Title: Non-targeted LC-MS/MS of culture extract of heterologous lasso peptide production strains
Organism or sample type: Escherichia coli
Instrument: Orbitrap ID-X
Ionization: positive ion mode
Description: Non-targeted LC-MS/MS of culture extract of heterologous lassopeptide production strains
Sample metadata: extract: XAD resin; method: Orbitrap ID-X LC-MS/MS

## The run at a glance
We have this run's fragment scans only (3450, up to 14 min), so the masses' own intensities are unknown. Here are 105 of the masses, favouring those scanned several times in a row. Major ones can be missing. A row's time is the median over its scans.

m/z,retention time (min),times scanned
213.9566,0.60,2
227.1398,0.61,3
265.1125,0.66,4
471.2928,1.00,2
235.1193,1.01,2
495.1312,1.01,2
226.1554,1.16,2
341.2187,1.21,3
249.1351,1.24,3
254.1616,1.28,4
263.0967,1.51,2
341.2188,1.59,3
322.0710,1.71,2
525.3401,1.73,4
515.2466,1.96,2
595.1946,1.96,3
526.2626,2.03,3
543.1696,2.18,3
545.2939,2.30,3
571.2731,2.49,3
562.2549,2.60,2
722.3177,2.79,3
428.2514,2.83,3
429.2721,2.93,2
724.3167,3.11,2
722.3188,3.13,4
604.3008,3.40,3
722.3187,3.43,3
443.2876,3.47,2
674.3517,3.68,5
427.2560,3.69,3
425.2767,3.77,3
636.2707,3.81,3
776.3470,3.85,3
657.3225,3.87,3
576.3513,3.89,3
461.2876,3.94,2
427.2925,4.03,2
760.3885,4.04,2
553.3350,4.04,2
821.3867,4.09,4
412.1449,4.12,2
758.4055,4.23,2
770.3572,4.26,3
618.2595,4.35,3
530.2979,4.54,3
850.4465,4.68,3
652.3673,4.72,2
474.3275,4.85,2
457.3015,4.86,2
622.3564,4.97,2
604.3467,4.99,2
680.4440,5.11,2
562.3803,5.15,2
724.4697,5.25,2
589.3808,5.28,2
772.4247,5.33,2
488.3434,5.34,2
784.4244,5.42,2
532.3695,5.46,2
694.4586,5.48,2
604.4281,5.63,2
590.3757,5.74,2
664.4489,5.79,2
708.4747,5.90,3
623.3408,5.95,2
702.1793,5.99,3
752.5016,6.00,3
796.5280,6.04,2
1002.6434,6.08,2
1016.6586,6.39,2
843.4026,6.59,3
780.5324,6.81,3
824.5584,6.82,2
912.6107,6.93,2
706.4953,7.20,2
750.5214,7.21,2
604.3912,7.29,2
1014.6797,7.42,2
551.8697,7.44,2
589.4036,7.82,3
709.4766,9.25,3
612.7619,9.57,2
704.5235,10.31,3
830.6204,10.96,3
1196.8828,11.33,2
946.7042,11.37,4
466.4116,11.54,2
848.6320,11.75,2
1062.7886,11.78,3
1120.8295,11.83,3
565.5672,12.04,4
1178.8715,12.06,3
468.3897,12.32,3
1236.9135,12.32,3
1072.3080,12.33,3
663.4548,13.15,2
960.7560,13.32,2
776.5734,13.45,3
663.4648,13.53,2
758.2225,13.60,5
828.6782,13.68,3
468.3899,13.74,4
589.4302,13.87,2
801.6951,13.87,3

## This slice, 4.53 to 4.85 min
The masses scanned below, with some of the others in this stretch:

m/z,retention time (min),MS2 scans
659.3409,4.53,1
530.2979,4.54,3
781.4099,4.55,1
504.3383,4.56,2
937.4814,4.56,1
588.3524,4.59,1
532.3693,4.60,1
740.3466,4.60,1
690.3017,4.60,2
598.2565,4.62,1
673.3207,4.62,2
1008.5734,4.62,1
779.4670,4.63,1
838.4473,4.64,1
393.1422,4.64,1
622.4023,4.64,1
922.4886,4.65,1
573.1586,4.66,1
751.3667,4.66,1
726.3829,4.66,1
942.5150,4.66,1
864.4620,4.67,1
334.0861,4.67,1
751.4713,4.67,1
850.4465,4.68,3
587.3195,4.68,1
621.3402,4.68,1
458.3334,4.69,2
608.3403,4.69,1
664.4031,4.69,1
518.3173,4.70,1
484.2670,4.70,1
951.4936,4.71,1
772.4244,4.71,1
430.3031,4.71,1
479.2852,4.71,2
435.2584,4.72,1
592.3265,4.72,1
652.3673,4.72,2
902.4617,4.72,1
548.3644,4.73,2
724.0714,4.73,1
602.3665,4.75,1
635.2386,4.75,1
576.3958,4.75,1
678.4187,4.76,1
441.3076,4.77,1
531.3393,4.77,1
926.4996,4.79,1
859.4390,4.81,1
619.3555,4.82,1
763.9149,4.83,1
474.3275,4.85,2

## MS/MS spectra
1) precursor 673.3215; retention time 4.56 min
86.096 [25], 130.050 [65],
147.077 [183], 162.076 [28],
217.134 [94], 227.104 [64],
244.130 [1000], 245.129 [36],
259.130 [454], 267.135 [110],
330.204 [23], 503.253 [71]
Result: Small ions: 147.077 C5H11N2O3+, 130.050 C5H8NO3+. No formula scored well. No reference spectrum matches.

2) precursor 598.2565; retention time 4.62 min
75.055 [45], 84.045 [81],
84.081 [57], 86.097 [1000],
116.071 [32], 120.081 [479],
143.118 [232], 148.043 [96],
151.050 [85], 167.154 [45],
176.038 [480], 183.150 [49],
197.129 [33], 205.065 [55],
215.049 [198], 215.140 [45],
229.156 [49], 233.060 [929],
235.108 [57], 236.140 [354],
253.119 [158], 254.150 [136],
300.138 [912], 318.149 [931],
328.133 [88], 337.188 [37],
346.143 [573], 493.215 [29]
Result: Small ions: 143.118 C7H15N2O+, 120.081 C8H10N+, 86.097 C5H12N+, 84.081 C5H10N+, 84.045 C4H6NO+. Often a marker: 120.081 (phenylalanine immonium), 86.097 (leucine or isoleucine immonium); isomers are possible. No formula scored well. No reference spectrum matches.

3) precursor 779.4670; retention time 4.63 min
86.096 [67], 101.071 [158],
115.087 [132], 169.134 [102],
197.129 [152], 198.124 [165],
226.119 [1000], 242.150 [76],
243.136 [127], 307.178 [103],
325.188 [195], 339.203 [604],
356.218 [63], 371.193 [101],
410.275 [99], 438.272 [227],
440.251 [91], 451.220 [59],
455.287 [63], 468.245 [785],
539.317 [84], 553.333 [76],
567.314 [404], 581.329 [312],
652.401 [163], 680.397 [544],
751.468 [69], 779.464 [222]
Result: Likely formula C37H62N8O10 ([M+H]+, ion C37H63N8O10+). Estimated probability 0.94. Likely class: Carboxylic acids and derivatives.
Annotated peaks:
m/z 779.464 C37H63N8O10+ precursor
m/z 751.468 C36H63N8O9+ loss of CO
m/z 680.397 C32H54N7O9+ loss of C5H9NO
m/z 652.401 C31H54N7O8+ loss of C6H9NO2
m/z 581.329 C27H45N6O8+ loss of C10H18N2O2
m/z 567.314 C26H43N6O8+
m/z 553.333 C26H45N6O7+
m/z 468.245 C21H34N5O7+
m/z 451.220 C21H31N4O7+
m/z 307.178 C15H23N4O3+
m/z 243.136 C12H15N6+
m/z 242.150 C11H20N3O3+
m/z 226.119 C10H16N3O3+
m/z 198.124 C9H16N3O2+
m/z 197.129 C10H17N2O2+
m/z 169.134 C9H17N2O+
m/z 115.087 C5H11N2O+
m/z 101.071 C4H9N2O+
m/z 86.096 C5H12N+

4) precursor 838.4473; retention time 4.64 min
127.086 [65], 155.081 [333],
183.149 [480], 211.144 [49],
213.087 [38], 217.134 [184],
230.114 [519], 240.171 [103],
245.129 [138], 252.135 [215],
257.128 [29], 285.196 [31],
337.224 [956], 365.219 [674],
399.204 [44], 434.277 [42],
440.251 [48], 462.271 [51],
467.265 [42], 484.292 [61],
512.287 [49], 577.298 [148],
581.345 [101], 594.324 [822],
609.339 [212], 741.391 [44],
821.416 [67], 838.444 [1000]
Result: Likely formula C41H59N9O10 ([M+H]+, ion C41H60N9O10+). Estimated probability 0.96. Likely class: Peptidomimetics.
Annotated peaks:
m/z 838.444 C41H60N9O10+ precursor
m/z 741.391 C36H53N8O9+ loss of C5H7NO
m/z 252.135 C12H18N3O3+
m/z 245.129 C14H17N2O2+
m/z 240.171 C12H22N3O2+
m/z 230.114 C9H16N3O4+
m/z 217.134 C13H17N2O+
m/z 211.144 C11H19N2O2+
m/z 183.149 C10H19N2O+
m/z 155.081 C7H11N2O2+
m/z 127.086 C6H11N2O+
Structure candidates for C41H59N9O10 [M+H]+, most likely first:
0.52 CCC(C)C(NC(=O)C1CCCN1C(=O)CNC(=O)C1CCCN1C(=O)C(Cc1ccccc1)NC(=O)C1CCCN1)C(=O)N1CCCC1C(=O)NC(CC(N)=O)C(=O)O
0.05 CC(C)CC(NC(=O)C1CCCN1C(=O)CNC(=O)C1CCCN1C(=O)C(Cc1ccccc1)NC(=O)C1CCCN1)C(=O)N1CCCC1C(=O)NC(CC(N)=O)C(=O)O (in silico)
0.43 something else

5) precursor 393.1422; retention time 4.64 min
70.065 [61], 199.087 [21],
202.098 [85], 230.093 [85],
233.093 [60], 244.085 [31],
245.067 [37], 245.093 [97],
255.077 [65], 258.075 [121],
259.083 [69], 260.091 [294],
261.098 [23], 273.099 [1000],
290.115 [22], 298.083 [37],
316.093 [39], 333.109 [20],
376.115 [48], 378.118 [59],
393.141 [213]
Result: Likely formula C17H20N4O7 ([M+H]+, ion C17H21N4O7+). Estimated probability 0.97. Likely class: Pteridines and derivatives.
Annotated peaks:
m/z 393.141 C17H21N4O7+ precursor
m/z 376.115 C17H18N3O7+ loss of NH3
m/z 273.099 C13H13N4O3+ loss of C4H8O4
m/z 260.091 C14H14NO4+ loss of C3H7N3O3
m/z 259.083 C12H11N4O3+ loss of C5H10O4
m/z 258.075 C14H12NO4+ loss of C3H9N3O3
m/z 255.077 C14H11N2O3+ loss of C3H10N2O4
m/z 245.093 C13H13N2O3+ loss of C4H8N2O4
m/z 233.093 C12H13N2O3+ loss of C5H8N2O4
m/z 230.093 C12H12N3O2+ loss of C5H9NO5
m/z 202.098 C11H12N3O+ loss of C6H9NO6
m/z 70.065 C4H8N+
Structure candidates for C17H20N4O7 [M+H]+, most likely first:
0.18 Cc1cc2nc3c(=O)[nH]c(=O)nc-3n(CC(O)C(O)C(O)CO)c2cc1CO
0.14 COc1cc2c(cc1C)nc1c(=O)[nH]c(=O)nc-1n2CC(O)C(O)C(O)CO
0.08 Cc1cc2n(CC(O)C(O)C(O)CO)c3[nH]c(=O)[nH]c(=O)c3nc-2c(=O)c1C
0.05 Cc1cc2c(cc1C)N(CC(O)C(O)C(O)CO)C1=NC(=O)[NH+]([O-])C(=O)C1=N2
0.55 something else

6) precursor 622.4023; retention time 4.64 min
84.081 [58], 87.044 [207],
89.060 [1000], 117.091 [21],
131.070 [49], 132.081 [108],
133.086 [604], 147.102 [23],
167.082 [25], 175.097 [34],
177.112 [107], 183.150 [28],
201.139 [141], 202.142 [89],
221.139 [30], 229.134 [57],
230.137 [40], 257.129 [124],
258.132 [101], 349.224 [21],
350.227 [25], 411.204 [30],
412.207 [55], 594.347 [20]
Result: Likely formula C27H56O14 ([M+NH4]+, ion C27H60NO14+). Estimated probability 0.91. Likely class: Organooxygen compounds.
Annotated peaks:
m/z 177.112 C8H17O4+
m/z 131.070 C6H11O3+
m/z 89.060 C4H9O2+
m/z 87.044 C4H7O2+

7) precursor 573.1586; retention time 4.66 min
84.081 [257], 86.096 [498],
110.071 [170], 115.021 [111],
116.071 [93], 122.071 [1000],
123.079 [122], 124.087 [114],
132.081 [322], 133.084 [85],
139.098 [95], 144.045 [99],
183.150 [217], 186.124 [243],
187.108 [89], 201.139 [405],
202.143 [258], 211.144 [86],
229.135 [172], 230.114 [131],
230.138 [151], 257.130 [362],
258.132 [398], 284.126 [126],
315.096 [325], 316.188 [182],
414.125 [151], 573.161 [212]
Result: Small ions: 139.098 C6H11N4+, 132.081 C9H10N+, 124.087 C6H10N3+, 122.071 C6H8N3+, 116.071 C5H10NO2+, 110.071 C5H8N3+, 86.096 C5H12N+, 84.081 C5H10N+. Often a marker: 110.071 (histidine immonium), 86.096 (leucine or isoleucine immonium), 84.081 (lysine or pipecolate immonium); isomers are possible. No formula scored well. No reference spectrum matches.

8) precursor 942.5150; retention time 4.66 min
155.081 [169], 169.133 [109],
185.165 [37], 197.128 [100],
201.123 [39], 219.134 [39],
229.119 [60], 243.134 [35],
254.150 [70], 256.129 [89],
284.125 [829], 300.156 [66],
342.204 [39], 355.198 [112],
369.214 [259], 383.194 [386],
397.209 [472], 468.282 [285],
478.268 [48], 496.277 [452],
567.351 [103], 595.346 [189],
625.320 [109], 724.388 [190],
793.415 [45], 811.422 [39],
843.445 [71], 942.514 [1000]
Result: Likely formula C42H71N9O15 ([M+H]+, ion C42H72N9O15+). Estimated probability 0.79.
Annotated peaks:
m/z 942.514 C42H72N9O15+ precursor
m/z 843.445 C37H63N8O14+ loss of C5H9NO
m/z 256.129 C11H18N3O4+
m/z 254.150 C12H20N3O3+
m/z 229.119 C10H17N2O4+
m/z 219.134 C9H19N2O4+
m/z 201.123 C9H17N2O3+
m/z 197.128 C10H17N2O2+
m/z 185.165 C10H21N2O+
m/z 169.133 C9H17N2O+
m/z 155.081 C7H11N2O2+

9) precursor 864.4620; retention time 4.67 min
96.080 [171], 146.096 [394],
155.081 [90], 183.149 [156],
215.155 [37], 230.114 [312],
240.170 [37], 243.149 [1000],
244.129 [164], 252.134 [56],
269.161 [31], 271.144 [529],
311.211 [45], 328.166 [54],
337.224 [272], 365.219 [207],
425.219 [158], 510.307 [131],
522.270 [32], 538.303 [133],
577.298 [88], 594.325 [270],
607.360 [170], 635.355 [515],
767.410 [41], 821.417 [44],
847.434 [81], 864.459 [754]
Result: Ion formula probably C43H62N9O10+. Estimated probability 0.71.
Annotated peaks:
m/z 864.459 C43H62N9O10+ precursor
m/z 847.434 C43H59N8O10+ loss of NH3
m/z 821.417 C41H57N8O10+ loss of C2H5N
m/z 767.410 C38H55N8O9+ loss of C5H7NO
m/z 594.325 C27H44N7O8+
m/z 577.298 C27H41N6O8+
m/z 328.166 C18H22N3O3+
m/z 311.211 C20H27N2O+
m/z 271.144 C16H19N2O2+
m/z 252.134 C12H18N3O3+
m/z 244.129 C10H18N3O4+
m/z 243.149 C15H19N2O+
m/z 230.114 C9H16N3O4+
m/z 183.149 C10H19N2O+
m/z 155.081 C7H11N2O2+
m/z 146.096 C10H12N+
m/z 96.080 C6H10N+

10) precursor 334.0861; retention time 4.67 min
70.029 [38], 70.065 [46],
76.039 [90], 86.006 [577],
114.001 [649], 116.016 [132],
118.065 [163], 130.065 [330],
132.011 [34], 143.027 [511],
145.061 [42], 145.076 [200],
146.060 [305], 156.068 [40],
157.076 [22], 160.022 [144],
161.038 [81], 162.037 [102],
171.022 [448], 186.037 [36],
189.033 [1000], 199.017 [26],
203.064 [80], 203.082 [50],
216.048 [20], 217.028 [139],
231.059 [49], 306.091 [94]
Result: Likely formula C15H15N3O4S ([M+H]+, ion C15H16N3O4S+). Estimated probability 0.85.
Annotated peaks:
m/z 306.091 C14H16N3O3S+ loss of CO
m/z 231.059 C12H11N2OS+ loss of C3H5NO3
m/z 217.028 C7H9N2O4S+ loss of C8H7N
m/z 203.082 C11H11N2O2+ loss of C4H5NO2S
m/z 203.064 C11H11N2S+ loss of C4H5NO4
m/z 162.037 C9H8NS+ loss of C6H8N2O4
m/z 160.022 C9H6NS+ loss of C6H10N2O4
m/z 146.060 C9H8NO+ loss of C6H8N2O3S
m/z 145.076 C9H9N2+ loss of C6H7NO4S
m/z 145.061 C5H9N2O3+ loss of C10H7NOS
m/z 143.027 C5H7N2OS+ loss of C10H9NO3
m/z 130.065 C9H8N+
m/z 118.065 C8H8N+
m/z 116.016 C4H6NOS+
m/z 114.001 C4H4NOS+
m/z 86.006 C3H4NS+
m/z 76.039 C2H6NO2+
m/z 70.065 C4H8N+
Structure candidates for C15H15N3O4S [M+H]+, most likely first:
0.15 O=C(O)CNC(=O)C1CSC(c2c[nH]c3ccccc23)C(=O)N1 (in silico)
0.03 O=CN1C(C(=O)NCC(=O)O)CSC1c1c[nH]c2ccccc12 (in silico)
0.82 something else

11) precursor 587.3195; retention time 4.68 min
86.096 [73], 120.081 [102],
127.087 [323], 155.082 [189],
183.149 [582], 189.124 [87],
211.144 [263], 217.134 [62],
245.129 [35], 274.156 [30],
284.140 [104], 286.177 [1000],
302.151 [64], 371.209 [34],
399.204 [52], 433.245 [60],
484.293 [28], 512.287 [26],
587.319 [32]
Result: Likely formula C29H42N6O7 ([M+H]+, ion C29H43N6O7+). Estimated probability 1.00. Likely class: Polypeptides.
Annotated peaks:
m/z 587.319 C29H43N6O7+ precursor
m/z 433.245 C22H33N4O5+ loss of C7H10N2O2
m/z 399.204 C21H27N4O4+ loss of C8H16N2O3
m/z 302.151 C16H20N3O3+
m/z 286.177 C13H24N3O4+
m/z 284.140 C16H18N3O2+
m/z 217.134 C13H17N2O+
m/z 211.144 C11H19N2O2+
m/z 189.124 C8H17N2O3+
m/z 183.149 C10H19N2O+
m/z 155.082 C7H11N2O2+
m/z 127.087 C6H11N2O+
m/z 120.081 C8H10N+
m/z 86.096 C5H12N+
Structure candidates for C29H42N6O7 [M+H]+, most likely first:
0.13 CC(C)CC(NC(=O)C1CCCN1C(=O)C(Cc1ccccc1)NC(=O)C1CCCN1C(=O)CN)C(=O)NCC(=O)O (in silico)
0.06 CCC(C)C(NC(=O)C1CCCN1C(=O)C(Cc1ccccc1)NC(=O)C1CCCN1C(=O)CN)C(=O)NCC(=O)O (in silico)
0.81 something else

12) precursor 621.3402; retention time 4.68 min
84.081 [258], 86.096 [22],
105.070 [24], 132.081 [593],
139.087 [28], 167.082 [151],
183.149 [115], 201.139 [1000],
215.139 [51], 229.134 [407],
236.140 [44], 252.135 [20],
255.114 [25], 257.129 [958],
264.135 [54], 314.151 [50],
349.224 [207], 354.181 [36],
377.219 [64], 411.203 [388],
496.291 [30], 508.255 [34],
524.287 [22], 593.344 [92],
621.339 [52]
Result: Likely formula C33H44N6O6 ([M+H]+, ion C33H45N6O6+). Estimated probability 0.98. Likely class: Carboxylic acids and derivatives.
Annotated peaks:
m/z 621.339 C33H45N6O6+ precursor
m/z 593.344 C32H45N6O5+ loss of CO
m/z 411.203 C22H27N4O4+
m/z 377.219 C19H29N4O4+
m/z 349.224 C18H29N4O3+
m/z 314.151 C17H20N3O3+
m/z 264.135 C13H18N3O3+
m/z 257.129 C15H17N2O2+
m/z 236.140 C12H18N3O2+
m/z 229.134 C14H17N2O+
m/z 215.139 C10H19N2O3+
m/z 201.139 C13H17N2+
m/z 183.149 C10H19N2O+
m/z 167.082 C8H11N2O2+
m/z 132.081 C9H10N+
m/z 84.081 C5H10N+

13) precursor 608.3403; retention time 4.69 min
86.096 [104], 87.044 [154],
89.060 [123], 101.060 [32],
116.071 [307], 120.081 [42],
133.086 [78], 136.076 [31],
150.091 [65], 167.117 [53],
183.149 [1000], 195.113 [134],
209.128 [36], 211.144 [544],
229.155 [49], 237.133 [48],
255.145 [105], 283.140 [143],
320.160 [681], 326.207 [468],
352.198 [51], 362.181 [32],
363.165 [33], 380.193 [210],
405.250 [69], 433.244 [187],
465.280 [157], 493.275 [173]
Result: Likely formula C28H45N7O8 ([M+H]+, ion C28H46N7O8+). Estimated probability 0.97.
Annotated peaks:
m/z 493.275 C23H37N6O6+ loss of C5H9NO2
m/z 433.244 C22H33N4O5+ loss of C6H13N3O3
m/z 380.193 C17H26N5O5+
m/z 326.207 C16H28N3O4+
m/z 320.160 C16H22N3O4+
m/z 283.140 C12H19N4O4+
m/z 237.133 C10H21O6+
m/z 229.155 C11H21N2O3+
m/z 211.144 C11H19N2O2+
m/z 195.113 C10H15N2O2+
m/z 183.149 C10H19N2O+
m/z 167.117 C9H15N2O+
m/z 150.091 C9H12NO+
m/z 120.081 C8H10N+
m/z 116.071 C5H10NO2+
m/z 87.044 C4H7O2+
m/z 86.096 C5H12N+

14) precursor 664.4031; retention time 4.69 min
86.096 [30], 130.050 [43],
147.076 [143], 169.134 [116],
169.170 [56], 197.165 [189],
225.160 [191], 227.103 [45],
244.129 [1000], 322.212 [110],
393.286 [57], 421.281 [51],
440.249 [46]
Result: Likely formula C32H53N7O8 ([M+H]+, ion C32H54N7O8+). Estimated probability 0.81.
Annotated peaks:
m/z 440.249 C20H34N5O6+
m/z 322.212 C17H28N3O3+
m/z 244.129 C10H18N3O4+
m/z 227.103 C10H15N2O4+
m/z 225.160 C12H21N2O2+
m/z 197.165 C11H21N2O+
m/z 169.170 C10H21N2+
m/z 169.134 C9H17N2O+
m/z 147.076 C5H11N2O3+
m/z 130.050 C5H8NO3+

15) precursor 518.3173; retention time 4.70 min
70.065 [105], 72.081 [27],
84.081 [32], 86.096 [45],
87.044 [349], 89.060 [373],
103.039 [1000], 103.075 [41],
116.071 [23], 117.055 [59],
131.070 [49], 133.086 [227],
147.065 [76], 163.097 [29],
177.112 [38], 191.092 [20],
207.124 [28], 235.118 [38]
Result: Likely formula C22H44O12 ([M+NH4]+, ion C22H48NO12+). Estimated probability 0.91. Likely class: Carboxylic acids and derivatives.
Annotated peaks:
m/z 147.065 C6H11O4+
m/z 131.070 C6H11O3+
m/z 117.055 C5H9O3+
m/z 103.075 C5H11O2+
m/z 103.039 C4H7O3+
m/z 89.060 C4H9O2+
m/z 87.044 C4H7O2+
Structure candidates for C22H44O12 [M+NH4]+, most likely first:
0.20 CCOC(=O)COCCOCCOCCOCCOCCOCCOCCOCCOCCO (in silico)
0.03 COC(=O)CCOCCOCCOCCOCCOCCOCCOCCOCCOCCO
0.77 something else

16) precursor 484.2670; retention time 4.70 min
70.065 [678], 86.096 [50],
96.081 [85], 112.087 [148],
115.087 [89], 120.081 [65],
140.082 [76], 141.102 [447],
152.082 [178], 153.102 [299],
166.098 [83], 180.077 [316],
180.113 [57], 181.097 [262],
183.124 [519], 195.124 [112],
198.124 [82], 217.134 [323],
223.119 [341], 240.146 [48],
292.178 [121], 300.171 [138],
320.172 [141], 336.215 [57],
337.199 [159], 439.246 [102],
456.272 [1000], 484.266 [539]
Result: Neutral losses: CO to 456.272, CH3NO to 439.246. Small ions: 153.102 C8H13N2O+, 152.082 C7H10N3O+, 141.102 C7H13N2O+, 140.082 C6H10N3O+, 120.081 C8H10N+, 115.087 C5H11N2O+, 112.087 C5H10N3+, 96.081 C6H10N+, 70.065 C4H8N+. Often a marker: 70.065 (proline immonium); isomers are possible. No formula scored well. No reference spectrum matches.

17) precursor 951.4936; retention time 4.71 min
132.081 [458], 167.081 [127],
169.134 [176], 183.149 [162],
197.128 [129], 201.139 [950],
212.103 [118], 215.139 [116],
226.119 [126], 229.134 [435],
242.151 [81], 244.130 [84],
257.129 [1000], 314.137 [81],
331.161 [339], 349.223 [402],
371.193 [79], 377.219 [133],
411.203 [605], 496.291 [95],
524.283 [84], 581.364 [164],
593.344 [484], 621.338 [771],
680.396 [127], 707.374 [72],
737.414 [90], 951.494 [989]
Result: Small ions: 169.134 C9H17N2O+, 132.081 C9H10N+. No formula scored well. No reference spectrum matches.

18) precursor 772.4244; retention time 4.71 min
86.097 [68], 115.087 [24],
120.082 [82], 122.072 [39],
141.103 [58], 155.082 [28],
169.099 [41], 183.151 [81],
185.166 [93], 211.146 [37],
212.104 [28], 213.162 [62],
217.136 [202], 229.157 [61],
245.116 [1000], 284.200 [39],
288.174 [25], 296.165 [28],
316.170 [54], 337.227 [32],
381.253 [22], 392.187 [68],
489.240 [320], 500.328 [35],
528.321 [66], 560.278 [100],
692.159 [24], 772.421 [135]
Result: Likely formula C38H57N7O10 ([M+H]+, ion C38H58N7O10+). Estimated probability 0.96.
Annotated peaks:
m/z 772.421 C38H58N7O10+ precursor
m/z 528.321 C33H42N3O3+
m/z 489.240 C29H33N2O5+
m/z 316.170 C22H22NO+
m/z 245.116 C11H13N6O+
m/z 141.103 C7H13N2O+
m/z 120.082 C8H10N+
m/z 86.097 C5H12N+

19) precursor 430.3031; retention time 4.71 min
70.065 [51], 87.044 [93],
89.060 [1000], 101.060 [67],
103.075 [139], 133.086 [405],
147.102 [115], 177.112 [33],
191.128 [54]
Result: Likely formula C19H40O9 ([M+NH4]+, ion C19H44NO9+). Estimated probability 0.97. Likely class: Organooxygen compounds.
Annotated peaks:
m/z 191.128 C9H19O4+
m/z 147.102 C7H15O3+
m/z 103.075 C5H11O2+
m/z 101.060 C5H9O2+
m/z 89.060 C4H9O2+
m/z 87.044 C4H7O2+

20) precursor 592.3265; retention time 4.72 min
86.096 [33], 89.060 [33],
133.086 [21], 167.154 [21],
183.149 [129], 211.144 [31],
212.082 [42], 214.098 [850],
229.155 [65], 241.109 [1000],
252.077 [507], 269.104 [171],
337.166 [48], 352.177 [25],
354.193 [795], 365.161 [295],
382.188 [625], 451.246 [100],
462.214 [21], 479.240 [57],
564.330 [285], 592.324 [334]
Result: Ion formula probably C31H42N7O5+. Estimated probability 0.56.
Annotated peaks:
m/z 592.324 C31H42N7O5+ precursor
m/z 564.330 C30H42N7O4+ loss of CO
m/z 479.240 C25H31N6O4+ loss of C6H11NO
m/z 451.246 C24H31N6O3+ loss of C7H11NO2
m/z 382.188 C20H24N5O3+
m/z 365.161 C20H21N4O3+
m/z 354.193 C19H24N5O2+
m/z 337.166 C19H21N4O2+
m/z 269.104 C14H13N4O2+
m/z 252.077 C14H10N3O2+
m/z 241.109 C13H13N4O+
m/z 229.155 C11H21N2O3+
m/z 214.098 C12H12N3O+
m/z 212.082 C12H10N3O+
m/z 183.149 C10H19N2O+

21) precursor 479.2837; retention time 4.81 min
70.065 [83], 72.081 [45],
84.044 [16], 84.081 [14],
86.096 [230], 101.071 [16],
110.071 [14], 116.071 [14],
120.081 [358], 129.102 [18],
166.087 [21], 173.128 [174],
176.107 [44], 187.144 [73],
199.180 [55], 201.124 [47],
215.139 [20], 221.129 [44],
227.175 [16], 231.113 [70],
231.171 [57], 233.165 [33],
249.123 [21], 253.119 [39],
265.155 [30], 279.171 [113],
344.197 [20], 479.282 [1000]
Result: Small ions: 173.128 C8H17N2O2+, 129.102 C6H13N2O+, 120.081 C8H10N+, 86.096 C5H12N+, 72.081 C4H10N+, 70.065 C4H8N+. Often a marker: 120.081 (phenylalanine immonium), 86.096 (leucine or isoleucine immonium), 70.065 (proline immonium); isomers are possible. No formula scored well. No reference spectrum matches.

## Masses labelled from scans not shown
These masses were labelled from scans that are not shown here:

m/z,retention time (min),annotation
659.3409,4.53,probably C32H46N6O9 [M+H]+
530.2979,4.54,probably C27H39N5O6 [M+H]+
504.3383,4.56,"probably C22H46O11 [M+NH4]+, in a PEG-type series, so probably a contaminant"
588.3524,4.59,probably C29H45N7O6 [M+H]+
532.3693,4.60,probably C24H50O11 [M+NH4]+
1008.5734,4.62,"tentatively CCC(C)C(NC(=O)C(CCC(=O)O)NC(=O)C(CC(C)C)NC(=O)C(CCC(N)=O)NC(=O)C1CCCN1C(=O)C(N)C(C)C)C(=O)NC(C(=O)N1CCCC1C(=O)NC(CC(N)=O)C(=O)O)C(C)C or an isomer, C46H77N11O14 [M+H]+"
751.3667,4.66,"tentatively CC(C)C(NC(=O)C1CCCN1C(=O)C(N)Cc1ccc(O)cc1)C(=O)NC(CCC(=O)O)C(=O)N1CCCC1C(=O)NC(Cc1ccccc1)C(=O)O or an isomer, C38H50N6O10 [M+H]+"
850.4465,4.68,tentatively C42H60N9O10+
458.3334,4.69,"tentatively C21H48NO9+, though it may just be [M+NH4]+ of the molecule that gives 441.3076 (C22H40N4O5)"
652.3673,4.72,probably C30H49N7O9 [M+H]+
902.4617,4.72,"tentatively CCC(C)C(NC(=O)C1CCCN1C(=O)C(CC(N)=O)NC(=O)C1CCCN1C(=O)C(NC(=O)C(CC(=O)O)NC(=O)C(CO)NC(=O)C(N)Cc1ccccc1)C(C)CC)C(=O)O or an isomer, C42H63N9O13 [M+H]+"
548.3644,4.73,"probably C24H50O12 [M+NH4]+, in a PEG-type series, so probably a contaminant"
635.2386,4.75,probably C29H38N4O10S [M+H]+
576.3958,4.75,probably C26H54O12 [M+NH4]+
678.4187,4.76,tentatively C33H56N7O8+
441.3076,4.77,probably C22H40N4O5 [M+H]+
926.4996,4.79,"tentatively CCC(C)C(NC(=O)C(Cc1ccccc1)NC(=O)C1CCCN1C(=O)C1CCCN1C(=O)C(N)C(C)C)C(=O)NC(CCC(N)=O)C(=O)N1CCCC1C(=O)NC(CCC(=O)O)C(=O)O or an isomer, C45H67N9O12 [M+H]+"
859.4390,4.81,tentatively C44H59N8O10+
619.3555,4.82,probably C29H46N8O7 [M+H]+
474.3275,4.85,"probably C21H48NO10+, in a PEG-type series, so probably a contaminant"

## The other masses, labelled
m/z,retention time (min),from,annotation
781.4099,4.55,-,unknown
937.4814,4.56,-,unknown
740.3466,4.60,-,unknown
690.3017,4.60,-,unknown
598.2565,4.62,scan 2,unknown
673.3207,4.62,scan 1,unknown
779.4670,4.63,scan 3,probably C37H62N8O10 [M+H]+
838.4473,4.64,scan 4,probably C41H59N9O10 [M+H]+
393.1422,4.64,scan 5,probably C17H20N4O7 [M+H]+
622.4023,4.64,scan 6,probably C27H56O14 [M+NH4]+
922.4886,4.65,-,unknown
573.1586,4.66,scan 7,unknown
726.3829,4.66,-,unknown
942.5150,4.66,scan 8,probably C42H71N9O15 [M+H]+
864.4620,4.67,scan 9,tentatively C43H62N9O10+
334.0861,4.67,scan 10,probably C15H15N3O4S [M+H]+
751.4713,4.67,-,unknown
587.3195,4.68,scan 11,probably C29H42N6O7 [M+H]+
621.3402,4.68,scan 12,probably C33H44N6O6 [M+H]+
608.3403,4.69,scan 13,probably C28H45N7O8 [M+H]+
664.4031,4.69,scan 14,probably C32H53N7O8 [M+H]+
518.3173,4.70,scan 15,probably C22H44O12 [M+NH4]+
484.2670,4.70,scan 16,unknown
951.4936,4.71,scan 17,unknown
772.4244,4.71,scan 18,probably C38H57N7O10 [M+H]+
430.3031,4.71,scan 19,probably C19H40O9 [M+NH4]+
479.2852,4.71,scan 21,unknown
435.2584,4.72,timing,probably [M+Na]+ of the molecule that gives 430.3031 (C19H40O9)
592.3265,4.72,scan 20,tentatively C31H42N7O5+
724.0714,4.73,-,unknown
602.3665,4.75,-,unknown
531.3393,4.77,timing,"probably [M+H]+ of the molecule that gives 548.3644 (C24H50O12), in a PEG-type series, so probably a contaminant"
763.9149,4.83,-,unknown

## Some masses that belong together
- At 4.71 min, 2 masses probably come from one molecule, C19H40O9: 430.3031 [M+NH4]+ and 435.2584 [M+Na]+.
- At 4.73 min, 2 masses probably come from one molecule, C24H50O12, in a PEG-type series, so probably a contaminant: 548.3644 [M+NH4]+ and 531.3393 [M+H]+.